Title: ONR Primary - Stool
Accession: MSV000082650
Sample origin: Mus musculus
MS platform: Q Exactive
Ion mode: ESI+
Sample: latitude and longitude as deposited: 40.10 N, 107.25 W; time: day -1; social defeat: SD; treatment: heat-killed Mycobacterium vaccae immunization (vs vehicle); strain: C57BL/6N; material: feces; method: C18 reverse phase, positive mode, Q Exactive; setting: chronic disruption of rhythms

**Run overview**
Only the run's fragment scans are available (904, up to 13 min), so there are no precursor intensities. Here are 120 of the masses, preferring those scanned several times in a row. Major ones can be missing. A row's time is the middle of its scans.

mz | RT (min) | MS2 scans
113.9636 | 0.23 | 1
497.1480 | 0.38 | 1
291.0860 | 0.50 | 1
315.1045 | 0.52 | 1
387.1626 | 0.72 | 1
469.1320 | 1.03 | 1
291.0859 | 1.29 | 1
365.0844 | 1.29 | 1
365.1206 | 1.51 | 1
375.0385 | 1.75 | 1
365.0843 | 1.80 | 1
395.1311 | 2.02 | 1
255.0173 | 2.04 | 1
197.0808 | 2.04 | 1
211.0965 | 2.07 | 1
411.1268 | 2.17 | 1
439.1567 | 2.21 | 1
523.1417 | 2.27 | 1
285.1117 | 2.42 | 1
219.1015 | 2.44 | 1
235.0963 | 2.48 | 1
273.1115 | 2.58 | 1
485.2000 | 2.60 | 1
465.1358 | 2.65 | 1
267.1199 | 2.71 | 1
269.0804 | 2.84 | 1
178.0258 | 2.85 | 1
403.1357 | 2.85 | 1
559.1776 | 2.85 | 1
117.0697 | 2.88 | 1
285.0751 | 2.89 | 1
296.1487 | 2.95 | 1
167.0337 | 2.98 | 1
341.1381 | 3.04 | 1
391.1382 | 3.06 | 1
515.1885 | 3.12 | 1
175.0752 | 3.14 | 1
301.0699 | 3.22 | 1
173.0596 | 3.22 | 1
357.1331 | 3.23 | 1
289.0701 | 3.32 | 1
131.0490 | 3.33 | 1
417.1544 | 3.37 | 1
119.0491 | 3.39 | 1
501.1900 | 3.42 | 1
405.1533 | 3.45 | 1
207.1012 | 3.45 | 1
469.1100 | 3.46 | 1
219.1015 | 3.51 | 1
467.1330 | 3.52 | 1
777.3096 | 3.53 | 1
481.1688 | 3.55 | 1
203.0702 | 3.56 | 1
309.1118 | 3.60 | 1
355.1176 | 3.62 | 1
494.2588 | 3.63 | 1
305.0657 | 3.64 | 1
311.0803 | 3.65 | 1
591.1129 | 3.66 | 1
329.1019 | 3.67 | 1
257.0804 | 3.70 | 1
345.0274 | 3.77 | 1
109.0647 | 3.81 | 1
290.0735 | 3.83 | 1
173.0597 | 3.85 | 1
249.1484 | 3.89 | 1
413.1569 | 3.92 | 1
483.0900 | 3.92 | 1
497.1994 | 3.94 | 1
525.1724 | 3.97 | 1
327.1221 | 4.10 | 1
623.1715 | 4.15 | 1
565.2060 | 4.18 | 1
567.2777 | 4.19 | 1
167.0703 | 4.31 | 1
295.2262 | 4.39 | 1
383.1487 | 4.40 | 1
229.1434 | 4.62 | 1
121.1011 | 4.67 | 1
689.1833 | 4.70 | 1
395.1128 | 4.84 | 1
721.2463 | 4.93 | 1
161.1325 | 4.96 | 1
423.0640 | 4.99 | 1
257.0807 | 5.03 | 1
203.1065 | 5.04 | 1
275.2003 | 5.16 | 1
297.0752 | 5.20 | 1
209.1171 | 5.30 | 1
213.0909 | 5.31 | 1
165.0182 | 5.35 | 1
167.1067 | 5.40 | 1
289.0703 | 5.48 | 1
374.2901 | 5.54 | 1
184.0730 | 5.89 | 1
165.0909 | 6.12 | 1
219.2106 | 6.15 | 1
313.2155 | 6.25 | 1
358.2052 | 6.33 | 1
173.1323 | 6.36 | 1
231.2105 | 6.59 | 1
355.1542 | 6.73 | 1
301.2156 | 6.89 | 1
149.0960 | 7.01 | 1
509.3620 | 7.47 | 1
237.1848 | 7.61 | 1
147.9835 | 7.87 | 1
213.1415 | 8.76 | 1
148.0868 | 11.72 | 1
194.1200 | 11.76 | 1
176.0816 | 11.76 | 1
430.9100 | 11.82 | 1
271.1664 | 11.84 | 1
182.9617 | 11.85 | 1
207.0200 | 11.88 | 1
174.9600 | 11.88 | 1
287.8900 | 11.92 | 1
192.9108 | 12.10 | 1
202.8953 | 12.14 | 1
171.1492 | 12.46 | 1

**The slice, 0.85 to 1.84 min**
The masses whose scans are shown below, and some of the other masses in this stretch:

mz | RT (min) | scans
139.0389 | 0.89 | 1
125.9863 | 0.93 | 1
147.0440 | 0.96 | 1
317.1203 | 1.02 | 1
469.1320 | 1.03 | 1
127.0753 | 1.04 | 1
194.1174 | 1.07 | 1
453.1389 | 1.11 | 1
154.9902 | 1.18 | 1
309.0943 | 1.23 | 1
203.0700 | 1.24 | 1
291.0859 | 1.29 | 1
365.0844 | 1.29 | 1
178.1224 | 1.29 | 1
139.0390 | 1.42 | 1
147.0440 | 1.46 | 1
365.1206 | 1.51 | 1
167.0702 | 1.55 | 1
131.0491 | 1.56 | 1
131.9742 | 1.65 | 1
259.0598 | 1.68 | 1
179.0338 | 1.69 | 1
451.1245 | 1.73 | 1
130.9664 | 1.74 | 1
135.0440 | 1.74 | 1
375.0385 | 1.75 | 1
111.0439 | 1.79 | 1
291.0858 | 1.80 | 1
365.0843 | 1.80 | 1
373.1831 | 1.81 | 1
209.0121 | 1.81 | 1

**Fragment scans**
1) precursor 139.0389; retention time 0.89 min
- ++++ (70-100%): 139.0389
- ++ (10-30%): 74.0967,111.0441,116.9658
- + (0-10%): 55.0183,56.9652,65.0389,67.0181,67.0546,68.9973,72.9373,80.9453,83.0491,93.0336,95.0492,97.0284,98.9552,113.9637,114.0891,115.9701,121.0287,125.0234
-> The ion is C7H7O3+.
Candidates for C7H6O3 [M+H]+, with the chance of each: 3,6-dihydroxycyclohepta-2,4,6-trien-1-one, O=c1cc(O)ccc(O)c1, p=0.09; O=c1ccc(O)ccc1O (in silico), p=0.05; not listed, p=0.86
Peaks: m/z 55.0183 C3H3O+ (C4H4O2 lost); m/z 65.0389 C5H5+ (C2H2O3 lost); m/z 67.0546 C5H7+ (C2O3 lost); m/z 68.9973 C3HO2+ (C4H6O lost); m/z 83.0491 C5H7O+ (C2O2 lost); m/z 93.0336 C6H5O+ (CH2O2 lost); m/z 95.0492 C6H7O+ (CO2 lost); m/z 97.0284 C5H5O2+ (C2H2O lost); m/z 111.0441 C6H7O2+ (CO lost); m/z 121.0287 C7H5O2+ (H2O lost); m/z 125.0234 C6H5O3+ (CH2 lost); m/z 139.0389 C7H7O3+ precursor

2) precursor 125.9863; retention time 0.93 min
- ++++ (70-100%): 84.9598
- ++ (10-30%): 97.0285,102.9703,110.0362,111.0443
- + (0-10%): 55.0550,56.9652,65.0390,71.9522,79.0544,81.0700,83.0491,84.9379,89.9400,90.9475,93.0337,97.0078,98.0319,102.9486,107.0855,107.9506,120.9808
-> Likely inorganic or metal-containing ion. This scan alone may not settle the call.

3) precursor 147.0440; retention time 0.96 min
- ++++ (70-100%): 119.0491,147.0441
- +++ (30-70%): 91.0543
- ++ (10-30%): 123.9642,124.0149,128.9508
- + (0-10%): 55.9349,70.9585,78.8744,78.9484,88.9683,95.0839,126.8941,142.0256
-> The ion is C9H7O2+.
Peaks: m/z 91.0543 C7H7+ (C2O2 lost); m/z 119.0491 C8H7O+ (CO lost); m/z 147.0441 C9H7O2+ precursor

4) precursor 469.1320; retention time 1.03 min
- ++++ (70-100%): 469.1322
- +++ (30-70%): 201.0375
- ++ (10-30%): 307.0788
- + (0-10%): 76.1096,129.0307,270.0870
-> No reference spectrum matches. Formula candidates: C19H26NaO12+, score 0.30. Neutral losses: C6H10O5 to 307.0788.

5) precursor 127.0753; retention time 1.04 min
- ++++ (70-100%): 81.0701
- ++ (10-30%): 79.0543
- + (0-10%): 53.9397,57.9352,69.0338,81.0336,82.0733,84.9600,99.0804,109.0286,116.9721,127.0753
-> C7H11O2+; most likely C7H10O2 as [M+H]+. No structure assigned.
Candidates for C7H10O2 [M+H]+, with the chance of each: CC1CC(C)C(=O)C1=O, p=0.30; 1-Cyclohexene-1-carboxylic acid, O=C(O)C1=CCCCC1, p=0.11; 3,4-Dimethyl-1,2-cyclopentanedione, CC1CC(=O)C(=O)C1C, p=0.05; 3-Methyl-1,2-cyclohexanedione, CC1CCCC(=O)C1=O, p=0.05; 3,3-dimethylcyclopentane-1,2-dione, CC1(C)CCC(=O)C1=O, p=0.03; not listed, p=0.46
Peaks: m/z 79.0543 C6H7+ (CH4O2 lost); m/z 81.0701 C6H9+ (CH2O2 lost); m/z 99.0804 C6H11O+ (CO lost); m/z 127.0753 C7H11O2+ precursor

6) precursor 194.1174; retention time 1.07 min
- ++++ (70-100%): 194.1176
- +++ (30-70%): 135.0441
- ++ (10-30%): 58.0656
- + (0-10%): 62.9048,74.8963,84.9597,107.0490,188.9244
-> Tentatively (4-carboxyphenyl)methyl-trimethylazanium, C[N+](C)(C)Cc1ccc(C(=O)O)cc1 (C11H16NO2, [M]+).
Candidates for C11H16NO2 [M]+, with the chance of each: (4-carboxyphenyl)methyl-trimethylazanium, C[N+](C)(C)Cc1ccc(C(=O)O)cc1, p=0.58; (3-carboxyphenyl)methyl-trimethylazanium, C[N+](C)(C)Cc1cccc(C(=O)O)c1, p=0.06; not listed, p=0.36
Peaks: m/z 58.0656 C3H8N+; m/z 135.0441 C8H7O2+ (C3H9N lost); m/z 194.1176 C11H16NO2+ precursor

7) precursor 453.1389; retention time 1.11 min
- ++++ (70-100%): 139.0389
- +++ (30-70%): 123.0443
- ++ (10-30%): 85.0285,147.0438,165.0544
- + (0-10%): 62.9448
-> Tentatively Catechin 7-O-glucopyranoside, OCC1OC(Oc2cc(O)c3c(c2)OC(c2ccc(O)c(O)c2)C(O)C3)C(O)C(O)C1O or a related isomer (C21H24O11, [M+H]+). Likely class: Flavonoids.
Candidates for C21H24O11 [M+H]+, with the chance of each: Catechin 7-O-glucopyranoside, OCC1OC(Oc2cc(O)c3c(c2)OC(c2ccc(O)c(O)c2)C(O)C3)C(O)C(O)C1O, p=0.30; Catechin-5-O-glucoside, OCC1OC(Oc2cc(O)cc3c2CC(O)C(c2ccc(O)c(O)c2)O3)C(O)C(O)C1O, p=0.17; Catechin 4'-O-glucopyranoside, OCC1OC(Oc2ccc(C3Oc4cc(O)cc(O)c4CC3O)cc2O)C(O)C(O)C1O, p=0.07; Catechin 3'-glucoside, OCC1OC(Oc2cc(C3Oc4cc(O)cc(O)c4CC3O)ccc2O)C(O)C(O)C1O, p=0.05; not listed, p=0.41
Peaks: m/z 85.0285 C4H5O2+; m/z 123.0443 C7H7O2+; m/z 139.0389 C7H7O3+; m/z 147.0438 C9H7O2+; m/z 165.0544 C9H9O3+

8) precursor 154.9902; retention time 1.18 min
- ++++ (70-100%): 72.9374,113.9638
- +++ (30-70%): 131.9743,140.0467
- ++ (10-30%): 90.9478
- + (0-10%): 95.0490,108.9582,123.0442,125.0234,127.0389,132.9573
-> Likely inorganic or metal-containing ion.

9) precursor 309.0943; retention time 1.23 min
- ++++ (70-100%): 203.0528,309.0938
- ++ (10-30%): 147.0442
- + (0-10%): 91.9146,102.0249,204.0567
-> C13H18NaO7+; most likely C13H18O7 as [M+Na]+. No structure assigned.
Candidates for C13H18O7 [M+Na]+, with the chance of each: 2-hydroxybenzyl beta-d-glucopyranoside, OCC1OC(OCc2ccccc2O)C(O)C(O)C1O, p=0.47; not listed, p=0.53
Peaks: m/z 147.0442 C9H7O2+; m/z 203.0528 C6H12NaO6+; m/z 309.0938 C13H18NaO7+ precursor

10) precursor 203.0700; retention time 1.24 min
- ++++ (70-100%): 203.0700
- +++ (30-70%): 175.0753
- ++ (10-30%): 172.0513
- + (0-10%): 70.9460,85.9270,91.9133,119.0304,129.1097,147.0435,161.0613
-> C12H11O3+; most likely C12H10O3 as [M+H]+. No structure assigned.
Candidates for C12H10O3 [M+H]+, with the chance of each: Spizofurone, CC(=O)c1ccc2c(c1)C(=O)C1(CC1)O2, p=0.49; not listed, p=0.51
Peaks: m/z 147.0435 C9H7O2+ (C3H4O lost); m/z 172.0513 C11H8O2+•; m/z 175.0753 C11H11O2+ (CO lost); m/z 203.0700 C12H11O3+ precursor

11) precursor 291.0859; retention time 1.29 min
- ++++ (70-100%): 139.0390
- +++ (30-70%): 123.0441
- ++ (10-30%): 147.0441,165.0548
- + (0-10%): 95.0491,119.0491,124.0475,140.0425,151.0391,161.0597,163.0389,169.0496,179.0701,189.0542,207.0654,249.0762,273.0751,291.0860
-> epicatechin, C15H14O6, [M+H]+, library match (level 2). SMILES Oc1cc(O)c2c(c1)OC(c1ccc(O)c(O)c1)C(O)C2 Could also be 3`,4,4`,5,7-Pentahydroxyflavan (Oc1cc(O)c2c(c1)OC(c1ccc(O)c(O)c1)CC2O).
Peaks: m/z 95.0491 C6H7O+; m/z 119.0491 C8H7O+; m/z 123.0441 C7H7O2+; m/z 139.0390 C7H7O3+; m/z 147.0441 C9H7O2+; m/z 151.0391 C8H7O3+; m/z 161.0597 C10H9O2+; m/z 163.0389 C9H7O3+; m/z 165.0548 C9H9O3+; m/z 169.0496 C8H9O4+; m/z 179.0701 C10H11O3+; m/z 189.0542 C11H9O3+; m/z 207.0654 C11H11O4+ (C4H4O2 lost); m/z 249.0762 C13H13O5+ (C2H2O lost); m/z 291.0860 C15H15O6+ precursor

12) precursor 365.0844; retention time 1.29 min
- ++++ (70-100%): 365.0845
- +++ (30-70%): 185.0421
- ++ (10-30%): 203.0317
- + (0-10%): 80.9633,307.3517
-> C15H18NaO9+; most likely C15H18O9 as [M+Na]+. No structure assigned.
Candidates for C15H18O9 [M+Na]+, with the chance of each: Caffeic acid 3-glucoside, O=C(O)C=Cc1ccc(O)c(OC2OC(CO)C(O)C(O)C2O)c1, p=0.28; O=C(O)C(=Cc1ccc(O)cc1)OC1OC(CO)C(O)C(O)C1O, p=0.08; not listed, p=0.64
Peaks: m/z 185.0421 C6H10NaO5+; m/z 203.0317 C9H8NaO4+; m/z 365.0845 C15H18NaO9+ precursor

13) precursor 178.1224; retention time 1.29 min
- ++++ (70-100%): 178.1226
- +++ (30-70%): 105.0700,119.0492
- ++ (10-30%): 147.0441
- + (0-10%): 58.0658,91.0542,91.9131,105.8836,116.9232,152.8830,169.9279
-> C11H16NO+; most likely C11H15NO as [M+H]+. No structure assigned.
Peaks: m/z 58.0658 C3H8N+; m/z 91.0542 C7H7+ (C4H9NO lost); m/z 105.0700 C8H9+ (C3H7NO lost); m/z 119.0492 C8H7O+ (C3H9N lost); m/z 178.1226 C11H16NO+ precursor

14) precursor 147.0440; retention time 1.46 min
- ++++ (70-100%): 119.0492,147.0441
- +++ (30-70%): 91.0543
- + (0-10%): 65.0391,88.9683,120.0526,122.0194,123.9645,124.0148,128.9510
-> The ion is C9H7O2+.
Peaks: m/z 91.0543 C7H7+ (C2O2 lost); m/z 119.0492 C8H7O+ (CO lost); m/z 147.0441 C9H7O2+ precursor

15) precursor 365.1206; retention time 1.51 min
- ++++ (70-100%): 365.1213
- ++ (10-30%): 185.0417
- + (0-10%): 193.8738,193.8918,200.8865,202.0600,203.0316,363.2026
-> C16H22NaO8+; most likely C16H22O8 as [M+Na]+. No structure assigned.
Candidates for C16H22O8 [M+Na]+, with the chance of each: coniferin, COc1cc(C=CCO)ccc1OC1OC(CO)C(O)C(O)C1O, p=0.30; COc1ccc(C=CCO)cc1OC1OC(CO)C(O)C(O)C1O, p=0.04; not listed, p=0.66
Peaks: m/z 185.0417 C6H10NaO5+; m/z 203.0316 C9H8NaO4+; m/z 365.1213 C16H22NaO8+ precursor

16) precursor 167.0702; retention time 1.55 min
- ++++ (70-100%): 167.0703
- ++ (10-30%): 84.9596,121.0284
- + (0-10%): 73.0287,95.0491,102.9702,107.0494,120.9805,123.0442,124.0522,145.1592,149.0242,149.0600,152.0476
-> [M+H]+ of C9H10O3, probably 3-hydroxy-1-(4-hydroxyphenyl)propan-1-one, O=C(CCO)c1ccc(O)cc1. Likely class: Organooxygen compounds.
Candidates for C9H10O3 [M+H]+, with the chance of each: 3-hydroxy-1-(4-hydroxyphenyl)propan-1-one, O=C(CCO)c1ccc(O)cc1, p=0.78; 1-(furan-2-yl)-5-hydroxypent-1-en-3-one, O=C(C=Cc1ccco1)CCO, p=0.07; not listed, p=0.15
Peaks: m/z 73.0287 C3H5O2+ (C6H6O lost); m/z 95.0491 C6H7O+ (*c1ccc(O)cc1); m/z 107.0494 C7H7O+ (C2H4O2 lost); m/z 121.0284 C7H5O2+ (C2H6O lost); m/z 123.0442 C7H7O2+ (C2H4O lost); m/z 149.0600 C9H9O2+ (H2O lost); m/z 167.0703 C9H11O3+ precursor

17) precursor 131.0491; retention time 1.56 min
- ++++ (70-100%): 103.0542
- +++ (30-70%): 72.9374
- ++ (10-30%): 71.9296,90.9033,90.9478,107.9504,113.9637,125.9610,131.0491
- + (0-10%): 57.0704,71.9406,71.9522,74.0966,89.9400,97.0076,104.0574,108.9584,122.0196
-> The ion is C9H7O+. Much of the strong signal is not assigned to this ion.

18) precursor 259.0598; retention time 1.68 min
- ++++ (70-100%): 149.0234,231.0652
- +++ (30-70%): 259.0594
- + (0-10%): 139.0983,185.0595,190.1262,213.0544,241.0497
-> The ion is C14H11O5+.
Peaks: m/z 149.0234 C8H5O3+; m/z 213.0544 C13H9O3+ (CH2O2 lost); m/z 231.0652 C13H11O4+ (CO lost); m/z 241.0497 C14H9O4+ (H2O lost); m/z 259.0594 C14H11O5+ precursor

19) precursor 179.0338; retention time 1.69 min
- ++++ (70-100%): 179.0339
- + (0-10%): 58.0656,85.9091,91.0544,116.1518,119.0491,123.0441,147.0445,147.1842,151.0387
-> C9H7O4+; most likely C9H6O4 as [M+H]+. No structure assigned.
Peaks: m/z 91.0544 C7H7+ (C2O4 lost); m/z 123.0441 C7H7O2+ (C2O2 lost); m/z 151.0387 C8H7O3+ (CO lost); m/z 179.0339 C9H7O4+ precursor

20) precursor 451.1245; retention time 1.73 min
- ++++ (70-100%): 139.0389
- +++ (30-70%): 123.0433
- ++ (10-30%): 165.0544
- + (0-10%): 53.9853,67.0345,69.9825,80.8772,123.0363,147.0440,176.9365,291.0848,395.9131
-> Best ion formula, uncertain: C21H23O11+. Likely class: Flavonoids.
Candidates for C21H22O11 [M+H]+, with the chance of each: OCC1OC2OC3C(c4ccc(O)c(O)c4)Oc4cc(O)cc(O)c4C3OC2C(O)C1O, p=0.10; not listed, p=0.90
Peaks: m/z 123.0433 C7H7O2+; m/z 139.0389 C7H7O3+; m/z 147.0440 C9H7O2+; m/z 165.0544 C9H9O3+

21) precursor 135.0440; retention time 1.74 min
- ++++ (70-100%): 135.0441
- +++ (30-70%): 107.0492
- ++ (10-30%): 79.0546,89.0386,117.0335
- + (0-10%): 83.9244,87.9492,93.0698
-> The ion is C8H7O2+.
Peaks: m/z 79.0546 C6H7+ (C2O2 lost); m/z 89.0386 C7H5+ (CH2O2 lost); m/z 107.0492 C7H7O+ (CO lost); m/z 117.0335 C8H5O+ (H2O lost); m/z 135.0441 C8H7O2+ precursor

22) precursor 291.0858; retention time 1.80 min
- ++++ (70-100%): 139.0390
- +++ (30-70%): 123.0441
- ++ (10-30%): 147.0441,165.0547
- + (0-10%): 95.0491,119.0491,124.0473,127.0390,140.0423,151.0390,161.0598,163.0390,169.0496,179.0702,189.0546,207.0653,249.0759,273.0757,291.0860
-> Neutral formula C15H14O6 ([M+H]+); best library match epicatechin, SMILES Oc1cc(O)c2c(c1)OC(c1ccc(O)c(O)c1)C(O)C2. Alternative with the same formula: 3`,4,4`,5,7-Pentahydroxyflavan (Oc1cc(O)c2c(c1)OC(c1ccc(O)c(O)c1)CC2O). Class: Flavonoids.
Peaks: m/z 95.0491 C6H7O+; m/z 119.0491 C8H7O+; m/z 123.0441 C7H7O2+; m/z 139.0390 C7H7O3+; m/z 147.0441 C9H7O2+; m/z 151.0390 C8H7O3+; m/z 161.0598 C10H9O2+; m/z 163.0390 C9H7O3+; m/z 165.0547 C9H9O3+; m/z 169.0496 C8H9O4+; m/z 179.0702 C10H11O3+; m/z 189.0546 C11H9O3+; m/z 207.0653 C11H11O4+ (C4H4O2 lost); m/z 249.0759 C13H13O5+ (C2H2O lost); m/z 291.0860 C15H15O6+ precursor

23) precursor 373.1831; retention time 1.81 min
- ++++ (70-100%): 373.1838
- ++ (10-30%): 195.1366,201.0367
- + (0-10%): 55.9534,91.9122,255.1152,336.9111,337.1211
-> Best ion formula, uncertain: C16H30NaO8+.

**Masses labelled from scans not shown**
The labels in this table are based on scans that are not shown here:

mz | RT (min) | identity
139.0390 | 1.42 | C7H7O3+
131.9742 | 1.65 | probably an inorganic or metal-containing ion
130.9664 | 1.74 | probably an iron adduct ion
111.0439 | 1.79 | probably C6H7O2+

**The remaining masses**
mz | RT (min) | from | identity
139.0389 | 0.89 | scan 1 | C7H7O3+
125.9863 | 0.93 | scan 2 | probably an inorganic or metal-containing ion
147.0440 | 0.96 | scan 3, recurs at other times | C9H7O2+ (perhaps background, or a peak's tail)
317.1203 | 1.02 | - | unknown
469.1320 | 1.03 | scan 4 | unknown
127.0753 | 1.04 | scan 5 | probably C7H10O2 [M+H]+
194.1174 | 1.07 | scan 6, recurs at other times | tentatively (4-carboxyphenyl)methyl-trimethylazanium, C11H16NO2 [M]+, usually a lab contaminant (perhaps background, or a peak's tail)
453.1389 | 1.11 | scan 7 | tentatively Catechin 7-O-glucopyranoside or an isomer, C21H24O11 [M+H]+
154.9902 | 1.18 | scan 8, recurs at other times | probably an inorganic or metal-containing ion (perhaps background, or a peak's tail)
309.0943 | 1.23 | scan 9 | probably C13H18O7 [M+Na]+
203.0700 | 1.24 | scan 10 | probably C12H10O3 [M+H]+
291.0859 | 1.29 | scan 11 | putatively epicatechin or an isomer, C15H14O6 [M+H]+
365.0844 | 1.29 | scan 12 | probably C15H18O9 [M+Na]+
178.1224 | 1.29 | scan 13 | probably C11H15NO [M+H]+
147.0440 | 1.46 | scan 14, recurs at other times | C9H7O2+ (perhaps background, or a peak's tail)
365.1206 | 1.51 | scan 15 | probably C16H22O8 [M+Na]+
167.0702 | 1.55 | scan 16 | likely 3-hydroxy-1-(4-hydroxyphenyl)propan-1-one, C9H10O3 [M+H]+
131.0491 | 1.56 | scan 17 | probably C9H7O+ (the spectrum may be mixed)
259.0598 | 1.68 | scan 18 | C14H11O5+
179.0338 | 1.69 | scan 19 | probably C9H6O4 [M+H]+
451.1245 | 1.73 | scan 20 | tentatively C21H23O11+
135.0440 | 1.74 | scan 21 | C8H7O2+
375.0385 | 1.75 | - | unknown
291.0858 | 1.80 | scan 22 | putatively epicatechin or an isomer, C15H14O6 [M+H]+
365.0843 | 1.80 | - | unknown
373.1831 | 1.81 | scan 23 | tentatively C16H30NaO8+
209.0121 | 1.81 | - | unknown